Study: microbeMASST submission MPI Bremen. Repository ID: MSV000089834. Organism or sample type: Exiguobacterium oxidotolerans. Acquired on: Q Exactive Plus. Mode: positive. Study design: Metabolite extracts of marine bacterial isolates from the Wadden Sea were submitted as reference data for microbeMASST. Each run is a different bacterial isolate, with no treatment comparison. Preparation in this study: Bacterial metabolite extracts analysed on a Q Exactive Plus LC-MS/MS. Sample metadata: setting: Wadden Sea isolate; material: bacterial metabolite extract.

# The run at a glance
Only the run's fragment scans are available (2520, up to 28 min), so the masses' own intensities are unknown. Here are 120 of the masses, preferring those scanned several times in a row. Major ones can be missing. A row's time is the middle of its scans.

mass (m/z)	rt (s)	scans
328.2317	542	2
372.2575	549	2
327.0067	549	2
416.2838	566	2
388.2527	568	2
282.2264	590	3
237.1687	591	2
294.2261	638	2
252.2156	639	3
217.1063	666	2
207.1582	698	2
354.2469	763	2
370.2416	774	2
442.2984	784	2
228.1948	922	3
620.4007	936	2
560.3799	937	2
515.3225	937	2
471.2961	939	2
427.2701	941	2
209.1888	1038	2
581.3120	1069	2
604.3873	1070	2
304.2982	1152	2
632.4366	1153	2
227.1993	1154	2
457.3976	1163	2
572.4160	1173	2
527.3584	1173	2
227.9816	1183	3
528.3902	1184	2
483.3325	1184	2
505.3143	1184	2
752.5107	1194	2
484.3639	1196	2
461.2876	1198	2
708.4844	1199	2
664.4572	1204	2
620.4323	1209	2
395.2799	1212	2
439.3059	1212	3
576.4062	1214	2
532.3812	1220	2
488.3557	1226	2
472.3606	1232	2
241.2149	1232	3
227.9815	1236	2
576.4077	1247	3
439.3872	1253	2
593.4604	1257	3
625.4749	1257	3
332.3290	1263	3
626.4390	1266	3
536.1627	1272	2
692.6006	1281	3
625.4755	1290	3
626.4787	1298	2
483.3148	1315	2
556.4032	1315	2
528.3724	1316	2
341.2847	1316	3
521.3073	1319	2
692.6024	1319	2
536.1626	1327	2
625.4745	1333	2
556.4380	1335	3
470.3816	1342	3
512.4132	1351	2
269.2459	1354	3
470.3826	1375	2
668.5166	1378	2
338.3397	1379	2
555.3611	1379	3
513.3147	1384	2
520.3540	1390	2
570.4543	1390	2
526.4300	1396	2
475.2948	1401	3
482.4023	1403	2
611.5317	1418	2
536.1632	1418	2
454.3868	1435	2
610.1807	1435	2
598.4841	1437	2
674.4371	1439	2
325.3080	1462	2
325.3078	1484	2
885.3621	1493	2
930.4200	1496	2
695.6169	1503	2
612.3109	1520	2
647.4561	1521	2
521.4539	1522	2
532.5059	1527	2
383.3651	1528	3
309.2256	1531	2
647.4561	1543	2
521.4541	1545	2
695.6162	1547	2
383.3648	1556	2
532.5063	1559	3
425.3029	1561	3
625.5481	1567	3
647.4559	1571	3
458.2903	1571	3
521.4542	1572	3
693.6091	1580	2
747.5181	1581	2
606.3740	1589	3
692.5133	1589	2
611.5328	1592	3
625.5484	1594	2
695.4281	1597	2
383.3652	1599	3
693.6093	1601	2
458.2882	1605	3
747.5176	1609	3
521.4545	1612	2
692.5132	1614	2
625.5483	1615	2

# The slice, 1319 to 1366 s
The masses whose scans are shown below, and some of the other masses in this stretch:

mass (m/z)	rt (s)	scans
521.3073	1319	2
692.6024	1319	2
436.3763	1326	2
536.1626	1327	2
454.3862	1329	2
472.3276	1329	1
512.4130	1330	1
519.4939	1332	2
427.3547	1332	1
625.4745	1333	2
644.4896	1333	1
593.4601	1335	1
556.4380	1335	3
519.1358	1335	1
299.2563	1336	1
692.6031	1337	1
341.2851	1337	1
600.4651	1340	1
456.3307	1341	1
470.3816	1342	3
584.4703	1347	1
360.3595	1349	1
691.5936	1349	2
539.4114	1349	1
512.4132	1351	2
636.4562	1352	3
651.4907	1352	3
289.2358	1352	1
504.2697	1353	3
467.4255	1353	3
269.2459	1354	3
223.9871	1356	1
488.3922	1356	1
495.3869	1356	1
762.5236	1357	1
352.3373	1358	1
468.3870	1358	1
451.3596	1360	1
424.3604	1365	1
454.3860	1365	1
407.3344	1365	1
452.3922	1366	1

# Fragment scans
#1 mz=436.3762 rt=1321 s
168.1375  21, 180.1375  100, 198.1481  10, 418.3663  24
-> Likely the lipid Cer 27:3;O2 (C27H49NO3, [M+H]+).
Peak formulas, by exact mass: 168.1375: C10H18NO+; 180.1375: C11H18NO+; 198.1481: C11H20NO2+; 418.3663: C27H48NO2+ loss of H2O

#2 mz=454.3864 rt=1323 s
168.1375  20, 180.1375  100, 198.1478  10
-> Ion formula probably C27H52NO4+.
Peak formulas, by exact mass: 168.1375: C10H18NO+; 180.1375: C11H18NO+; 198.1478: C11H20NO2+

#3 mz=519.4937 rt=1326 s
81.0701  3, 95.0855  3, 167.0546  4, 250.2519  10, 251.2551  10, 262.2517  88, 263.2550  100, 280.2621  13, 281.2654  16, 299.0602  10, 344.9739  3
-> The ion is C34H64NO2+. The selected precursor is its M+1 isotope peak.

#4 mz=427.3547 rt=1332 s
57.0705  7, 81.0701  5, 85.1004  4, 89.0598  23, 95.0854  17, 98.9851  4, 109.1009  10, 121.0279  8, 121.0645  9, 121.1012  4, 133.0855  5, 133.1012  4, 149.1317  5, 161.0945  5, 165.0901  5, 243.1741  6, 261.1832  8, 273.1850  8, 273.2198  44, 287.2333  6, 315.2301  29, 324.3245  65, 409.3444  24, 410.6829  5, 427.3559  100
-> The ion is C29H47O2+.
Peak formulas, by exact mass: 57.0705: C4H9+; 81.0701: C6H9+; 85.1004: C6H13+; 95.0854: C7H11+; 109.1009: C8H13+; 121.0279: C7H5O2+; 121.0645: C8H9O+; 121.1012: C9H13+; 133.1012: C10H13+; 149.1317: C11H17+; 165.0901: C10H13O2+; 243.1741: C17H23O+; 273.1850: C18H25O2+; 273.2198: C19H29O+; 315.2301: C21H31O2+; 409.3444: C29H45O+ loss of H2O; 427.3559: C29H47O2+ precursor

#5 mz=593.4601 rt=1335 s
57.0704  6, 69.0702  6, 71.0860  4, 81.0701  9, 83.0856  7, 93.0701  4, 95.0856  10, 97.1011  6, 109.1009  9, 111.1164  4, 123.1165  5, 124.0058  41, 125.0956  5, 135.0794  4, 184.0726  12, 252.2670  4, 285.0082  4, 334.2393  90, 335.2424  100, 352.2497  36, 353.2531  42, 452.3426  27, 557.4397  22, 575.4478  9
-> Likely formula C32H65NO6S ([M+H]+, ion C32H66NO6S+). Likely class: Fatty Acyls. The selected precursor is its M+1 isotope peak.

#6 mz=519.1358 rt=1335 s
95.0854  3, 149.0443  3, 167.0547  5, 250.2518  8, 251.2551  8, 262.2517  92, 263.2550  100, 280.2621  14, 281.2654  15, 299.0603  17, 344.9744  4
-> Likely siloxane background ion. A better scan would help confirm this.

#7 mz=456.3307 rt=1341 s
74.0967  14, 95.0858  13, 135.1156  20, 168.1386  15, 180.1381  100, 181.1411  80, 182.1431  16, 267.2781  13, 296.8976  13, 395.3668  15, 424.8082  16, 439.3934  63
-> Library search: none. Formula: undetermined. Low-mass fragments fit 168.1386 C10H18NO+, 95.0858 C7H11+, 74.0967 C4H12N+.

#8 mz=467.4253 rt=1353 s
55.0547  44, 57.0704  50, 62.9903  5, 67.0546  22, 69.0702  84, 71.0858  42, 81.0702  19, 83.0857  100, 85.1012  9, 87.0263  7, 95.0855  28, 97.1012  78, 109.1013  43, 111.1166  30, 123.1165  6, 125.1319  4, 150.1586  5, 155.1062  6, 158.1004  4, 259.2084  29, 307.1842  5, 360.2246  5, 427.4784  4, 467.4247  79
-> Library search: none. Ranked ion formulas (unconfirmed): C30H59OS+ 0.36. Low-mass fragments fit 155.1062 C9H15O2+, 123.1165 C9H15+, 111.1166 C8H15+, 109.1013 C8H13+, 97.1012 C7H13+, 95.0855 C7H11+, 85.1012 C6H13+, 83.0857 C6H11+, 81.0702 C6H9+, 71.0858 C5H11+, 69.0702 C5H9+, 67.0546 C5H7+.

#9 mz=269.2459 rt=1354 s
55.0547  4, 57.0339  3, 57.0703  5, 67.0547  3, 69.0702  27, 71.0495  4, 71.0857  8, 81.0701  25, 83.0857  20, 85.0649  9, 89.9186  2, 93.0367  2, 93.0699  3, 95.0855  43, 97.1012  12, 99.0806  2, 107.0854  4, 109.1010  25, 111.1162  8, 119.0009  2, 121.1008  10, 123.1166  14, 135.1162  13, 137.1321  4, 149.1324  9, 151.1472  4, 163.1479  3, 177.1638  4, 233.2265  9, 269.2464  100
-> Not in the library, but it fragments like FA 16:1 offset by +14.0157 = +CH2. So [M+H]+ of C17H32O2. Likely change: one more CH2 (methylated form or homolog). The formula is firmer than the structure.
Peak formulas, by exact mass: 55.0547: C4H7+; 57.0339: C3H5O+; 57.0703: C4H9+; 67.0547: C5H7+; 69.0702: C5H9+; 71.0495: C4H7O+; 71.0857: C5H11+; 81.0701: C6H9+; 83.0857: C6H11+; 85.0649: C5H9O+; 93.0699: C7H9+; 95.0855: C7H11+; 97.1012: C7H13+; 99.0806: C6H11O+; 107.0854: C8H11+; 109.1010: C8H13+; 111.1162: C8H15+; 121.1008: C9H13+; 123.1166: C9H15+; 135.1162: C10H15+; 137.1321: C10H17+; 151.1472: C11H19+; 269.2464: C17H33O2+ precursor

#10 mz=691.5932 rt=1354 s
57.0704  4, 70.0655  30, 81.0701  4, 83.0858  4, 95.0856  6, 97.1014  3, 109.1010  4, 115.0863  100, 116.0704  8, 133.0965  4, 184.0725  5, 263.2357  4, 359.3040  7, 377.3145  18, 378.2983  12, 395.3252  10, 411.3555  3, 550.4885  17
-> [M+H]+ of C42H78N2O5; a weak lead is CCCCCC=CCC=CCCCCCCCCCC(=O)OC(CCCCCCCC)CCCCCCCC(=O)NC(CCCN)C(=O)O or something close to it.
Peak formulas, by exact mass: 70.0655: C4H8N+; 81.0701: C6H9+; 95.0856: C7H11+; 115.0863: C5H11N2O+; 116.0704: C5H10NO2+; 359.3040: C23H39N2O+; 377.3145: C23H41N2O2+; 378.2983: C23H40NO3+; 395.3252: C23H43N2O3+

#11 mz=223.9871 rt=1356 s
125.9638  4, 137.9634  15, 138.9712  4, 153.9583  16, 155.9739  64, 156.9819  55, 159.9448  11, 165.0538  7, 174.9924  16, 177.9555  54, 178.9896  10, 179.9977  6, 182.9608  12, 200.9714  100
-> Likely inorganic or metal-containing ion.

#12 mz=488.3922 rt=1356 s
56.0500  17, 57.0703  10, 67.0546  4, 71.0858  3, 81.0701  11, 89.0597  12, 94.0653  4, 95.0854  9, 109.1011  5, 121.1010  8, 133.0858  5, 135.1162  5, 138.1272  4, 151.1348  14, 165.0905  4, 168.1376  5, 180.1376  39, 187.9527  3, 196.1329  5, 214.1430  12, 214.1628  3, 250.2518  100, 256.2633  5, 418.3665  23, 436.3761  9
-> Ion formula probably C27H54NO6+. The call may need more than this one scan.
Peak formulas, by exact mass: 57.0703: C4H9+; 81.0701: C6H9+; 95.0854: C7H11+; 109.1011: C8H13+; 121.1010: C9H13+; 135.1162: C10H15+; 168.1376: C10H18NO+; 180.1376: C11H18NO+; 196.1329: C11H18NO2+; 214.1430: C11H20NO3+; 250.2518: C17H32N+; 256.2633: C16H34NO+

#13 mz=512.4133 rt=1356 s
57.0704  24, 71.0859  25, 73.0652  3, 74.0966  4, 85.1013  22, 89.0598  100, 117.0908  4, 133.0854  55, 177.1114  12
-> [M+NH4]+ of C26H54O8; a weak lead is Dodecylheptaglycol, CCCCCCCCCCCCOCCOCCOCCOCCOCCOCCOCCO or something close to it. Likely class: Organooxygen compounds.
Peak formulas, by exact mass: 57.0704: C4H9+; 71.0859: C5H11+; 85.1013: C6H13+; 89.0598: C4H9O2+; 133.0854: C6H13O3+; 177.1114: C8H17O4+

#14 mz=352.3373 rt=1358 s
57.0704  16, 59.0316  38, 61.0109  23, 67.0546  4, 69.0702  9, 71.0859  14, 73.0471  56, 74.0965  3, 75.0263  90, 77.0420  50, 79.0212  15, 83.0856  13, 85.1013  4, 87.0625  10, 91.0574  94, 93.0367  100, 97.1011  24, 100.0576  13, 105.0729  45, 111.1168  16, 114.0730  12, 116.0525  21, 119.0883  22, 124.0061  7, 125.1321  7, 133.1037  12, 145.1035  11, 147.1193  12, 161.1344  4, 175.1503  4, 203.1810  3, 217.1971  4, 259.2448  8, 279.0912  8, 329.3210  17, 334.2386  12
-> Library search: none. Formula: undetermined. Low-mass fragments fit 125.1321 C9H17+, 111.1168 C8H15+, 97.1011 C7H13+, 83.0856 C6H11+, 71.0859 C5H11+, 69.0702 C5H9+.

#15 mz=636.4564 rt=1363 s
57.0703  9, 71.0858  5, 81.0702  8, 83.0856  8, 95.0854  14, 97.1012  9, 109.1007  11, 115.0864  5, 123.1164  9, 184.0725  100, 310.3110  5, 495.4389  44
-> The ion is C33H67NO8P+. Likely class: Glycerophospholipids.
Peak formulas, by exact mass: 57.0703: C4H9+; 71.0858: C5H11+; 81.0702: C6H9+; 83.0856: C6H11+; 95.0854: C7H11+; 97.1012: C7H13+; 109.1007: C8H13+; 123.1164: C9H15+; 184.0725: C5H15NO4P+; 310.3110: C20H40NO+; 495.4389: C31H59O4+

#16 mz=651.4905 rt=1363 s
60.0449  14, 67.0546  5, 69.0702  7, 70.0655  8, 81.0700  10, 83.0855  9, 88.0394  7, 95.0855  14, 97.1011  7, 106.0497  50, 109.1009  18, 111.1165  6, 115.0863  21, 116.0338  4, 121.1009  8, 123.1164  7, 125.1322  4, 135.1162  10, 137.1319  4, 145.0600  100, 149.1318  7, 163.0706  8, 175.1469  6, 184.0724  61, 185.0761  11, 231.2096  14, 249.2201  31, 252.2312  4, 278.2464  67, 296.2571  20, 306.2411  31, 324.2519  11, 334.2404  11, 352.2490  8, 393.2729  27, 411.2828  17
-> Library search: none. Formula: undetermined. Low-mass fragments fit 149.1318 C11H17+, 145.0600 C5H9N2O3+, 135.1162 C10H15+, 123.1164 C9H15+, 121.1009 C9H13+, 115.0863 C5H11N2O+, 111.1165 C8H15+, 109.1009 C8H13+, 106.0497 C3H8NO3+, 97.1011 C7H13+, 95.0855 C7H11+, 88.0394 C3H6NO2+, 83.0855 C6H11+, 81.0700 C6H9+, 70.0655 C4H8N+, 69.0702 C5H9+, 60.0449 C2H6NO+.

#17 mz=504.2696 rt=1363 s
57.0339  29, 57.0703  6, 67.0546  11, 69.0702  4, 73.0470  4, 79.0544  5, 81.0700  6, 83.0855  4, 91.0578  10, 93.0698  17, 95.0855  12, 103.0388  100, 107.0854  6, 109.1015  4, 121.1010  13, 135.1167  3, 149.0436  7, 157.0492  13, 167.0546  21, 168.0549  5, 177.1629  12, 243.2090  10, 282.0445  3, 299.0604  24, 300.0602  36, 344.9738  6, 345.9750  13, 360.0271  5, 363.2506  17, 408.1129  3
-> Ion formula probably C24H43NO8P+.
Peak formulas, by exact mass: 57.0339: C3H5O+; 57.0703: C4H9+; 67.0546: C5H7+; 79.0544: C6H7+; 81.0700: C6H9+; 93.0698: C7H9+; 95.0855: C7H11+; 103.0388: C4H7O3+; 107.0854: C8H11+; 109.1015: C8H13+; 121.1010: C9H13+; 149.0436: C5H9O5+; 157.0492: C7H9O4+; 177.1629: C13H21+

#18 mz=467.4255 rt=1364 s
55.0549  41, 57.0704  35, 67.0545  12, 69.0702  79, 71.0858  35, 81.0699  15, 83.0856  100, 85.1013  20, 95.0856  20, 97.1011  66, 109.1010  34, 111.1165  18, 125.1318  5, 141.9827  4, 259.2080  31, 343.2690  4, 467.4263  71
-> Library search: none. Ranked ion formulas (unconfirmed): C30H59OS+ 0.56. Top candidate: [M+H]+ of C30H58OS. Assuming C30H59OS+: fragment formulas: 259.2080 C15H31OS+, 125.1318 C9H17+, 111.1165 C8H15+, 109.1010 C8H13+, 97.1011 C7H13+, 95.0856 C7H11+, 85.1013 C6H13+, 83.0856 C6H11+, 81.0699 C6H9+, 71.0858 C5H11+, 69.0702 C5H9+, 67.0545 C5H7+, 57.0704 C4H9+, 55.0549 C4H7+.

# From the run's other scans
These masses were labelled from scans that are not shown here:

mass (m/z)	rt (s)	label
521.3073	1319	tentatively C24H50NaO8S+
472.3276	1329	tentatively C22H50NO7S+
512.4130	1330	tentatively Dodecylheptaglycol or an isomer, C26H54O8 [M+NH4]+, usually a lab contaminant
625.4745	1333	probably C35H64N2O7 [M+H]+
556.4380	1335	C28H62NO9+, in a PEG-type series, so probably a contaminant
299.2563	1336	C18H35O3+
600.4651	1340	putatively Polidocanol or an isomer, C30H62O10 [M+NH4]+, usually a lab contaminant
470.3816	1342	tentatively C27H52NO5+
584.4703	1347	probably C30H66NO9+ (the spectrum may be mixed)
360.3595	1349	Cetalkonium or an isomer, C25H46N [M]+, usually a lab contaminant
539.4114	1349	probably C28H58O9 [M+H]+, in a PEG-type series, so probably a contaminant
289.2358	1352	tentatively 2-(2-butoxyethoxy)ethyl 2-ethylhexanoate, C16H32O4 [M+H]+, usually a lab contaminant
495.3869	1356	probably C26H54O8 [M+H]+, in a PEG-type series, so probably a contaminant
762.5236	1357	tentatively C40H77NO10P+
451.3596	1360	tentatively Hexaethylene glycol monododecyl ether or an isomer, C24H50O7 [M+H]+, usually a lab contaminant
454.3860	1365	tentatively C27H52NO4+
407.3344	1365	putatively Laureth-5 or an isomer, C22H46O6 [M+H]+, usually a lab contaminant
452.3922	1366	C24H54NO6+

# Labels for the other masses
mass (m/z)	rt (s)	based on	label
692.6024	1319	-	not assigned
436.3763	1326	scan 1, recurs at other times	likely Cer 27:3;O2, C27H49NO3 [M+H]+ (perhaps background, or a peak's tail)
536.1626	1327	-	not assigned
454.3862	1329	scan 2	tentatively C27H52NO4+
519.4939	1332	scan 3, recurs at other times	perhaps an isotope peak of C34H64NO2+ (perhaps background, or a peak's tail)
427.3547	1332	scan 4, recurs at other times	C29H47O2+ (perhaps background, or a peak's tail)
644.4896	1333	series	probably a PEG-type polymer or detergent, one of a series 44.026 Da apart in neutral mass
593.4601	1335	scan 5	perhaps an isotope peak of C32H66NO6S+
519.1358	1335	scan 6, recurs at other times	probably a siloxane background ion (perhaps background, or a peak's tail)
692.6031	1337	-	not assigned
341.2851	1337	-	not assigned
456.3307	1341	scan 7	not assigned
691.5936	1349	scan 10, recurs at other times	tentatively CCCCCC=CCC=CCCCCCCCCCC(=O)OC(CCCCCCCC)CCCCCCCC(=O)NC(CCCN)C(=O)O or an isomer, C42H78N2O5 [M+H]+ (perhaps background, or a peak's tail)
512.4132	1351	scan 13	tentatively Dodecylheptaglycol or an isomer, C26H54O8 [M+NH4]+, usually a lab contaminant
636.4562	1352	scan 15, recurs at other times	C33H67NO8P+ (perhaps background, or a peak's tail)
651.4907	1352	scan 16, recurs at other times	not assigned (perhaps background, or a peak's tail)
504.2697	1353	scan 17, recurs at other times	tentatively C24H43NO8P+ (perhaps background, or a peak's tail)
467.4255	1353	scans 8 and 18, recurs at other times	not assigned (perhaps background, or a peak's tail)
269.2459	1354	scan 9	probably C17H32O2 [M+H]+
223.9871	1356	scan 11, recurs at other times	probably an inorganic or metal-containing ion (perhaps background, or a peak's tail)
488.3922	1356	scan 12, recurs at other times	tentatively C27H54NO6+ (perhaps background, or a peak's tail)
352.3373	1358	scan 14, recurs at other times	not assigned (perhaps background, or a peak's tail)
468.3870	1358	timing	probably [M+NH4]+ of the molecule that gives 451.3596 (tentatively Hexaethylene glycol monododecyl ether or an isomer), usually a lab contaminant
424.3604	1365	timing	probably [M+NH4]+ of the molecule that gives 407.3344 (putatively Laureth-5 or an isomer), usually a lab contaminant

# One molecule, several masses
- At 1360 s, 2 masses probably come from one molecule, tentatively Hexaethylene glycol monododecyl ether or an isomer (C24H50O7), usually a lab contaminant: 451.3596 [M+H]+ and 468.3870 [M+NH4]+.
- At 1365 s, 2 masses probably come from one molecule, putatively Laureth-5 or an isomer (C22H46O6), usually a lab contaminant: 407.3344 [M+H]+ and 424.3604 [M+NH4]+.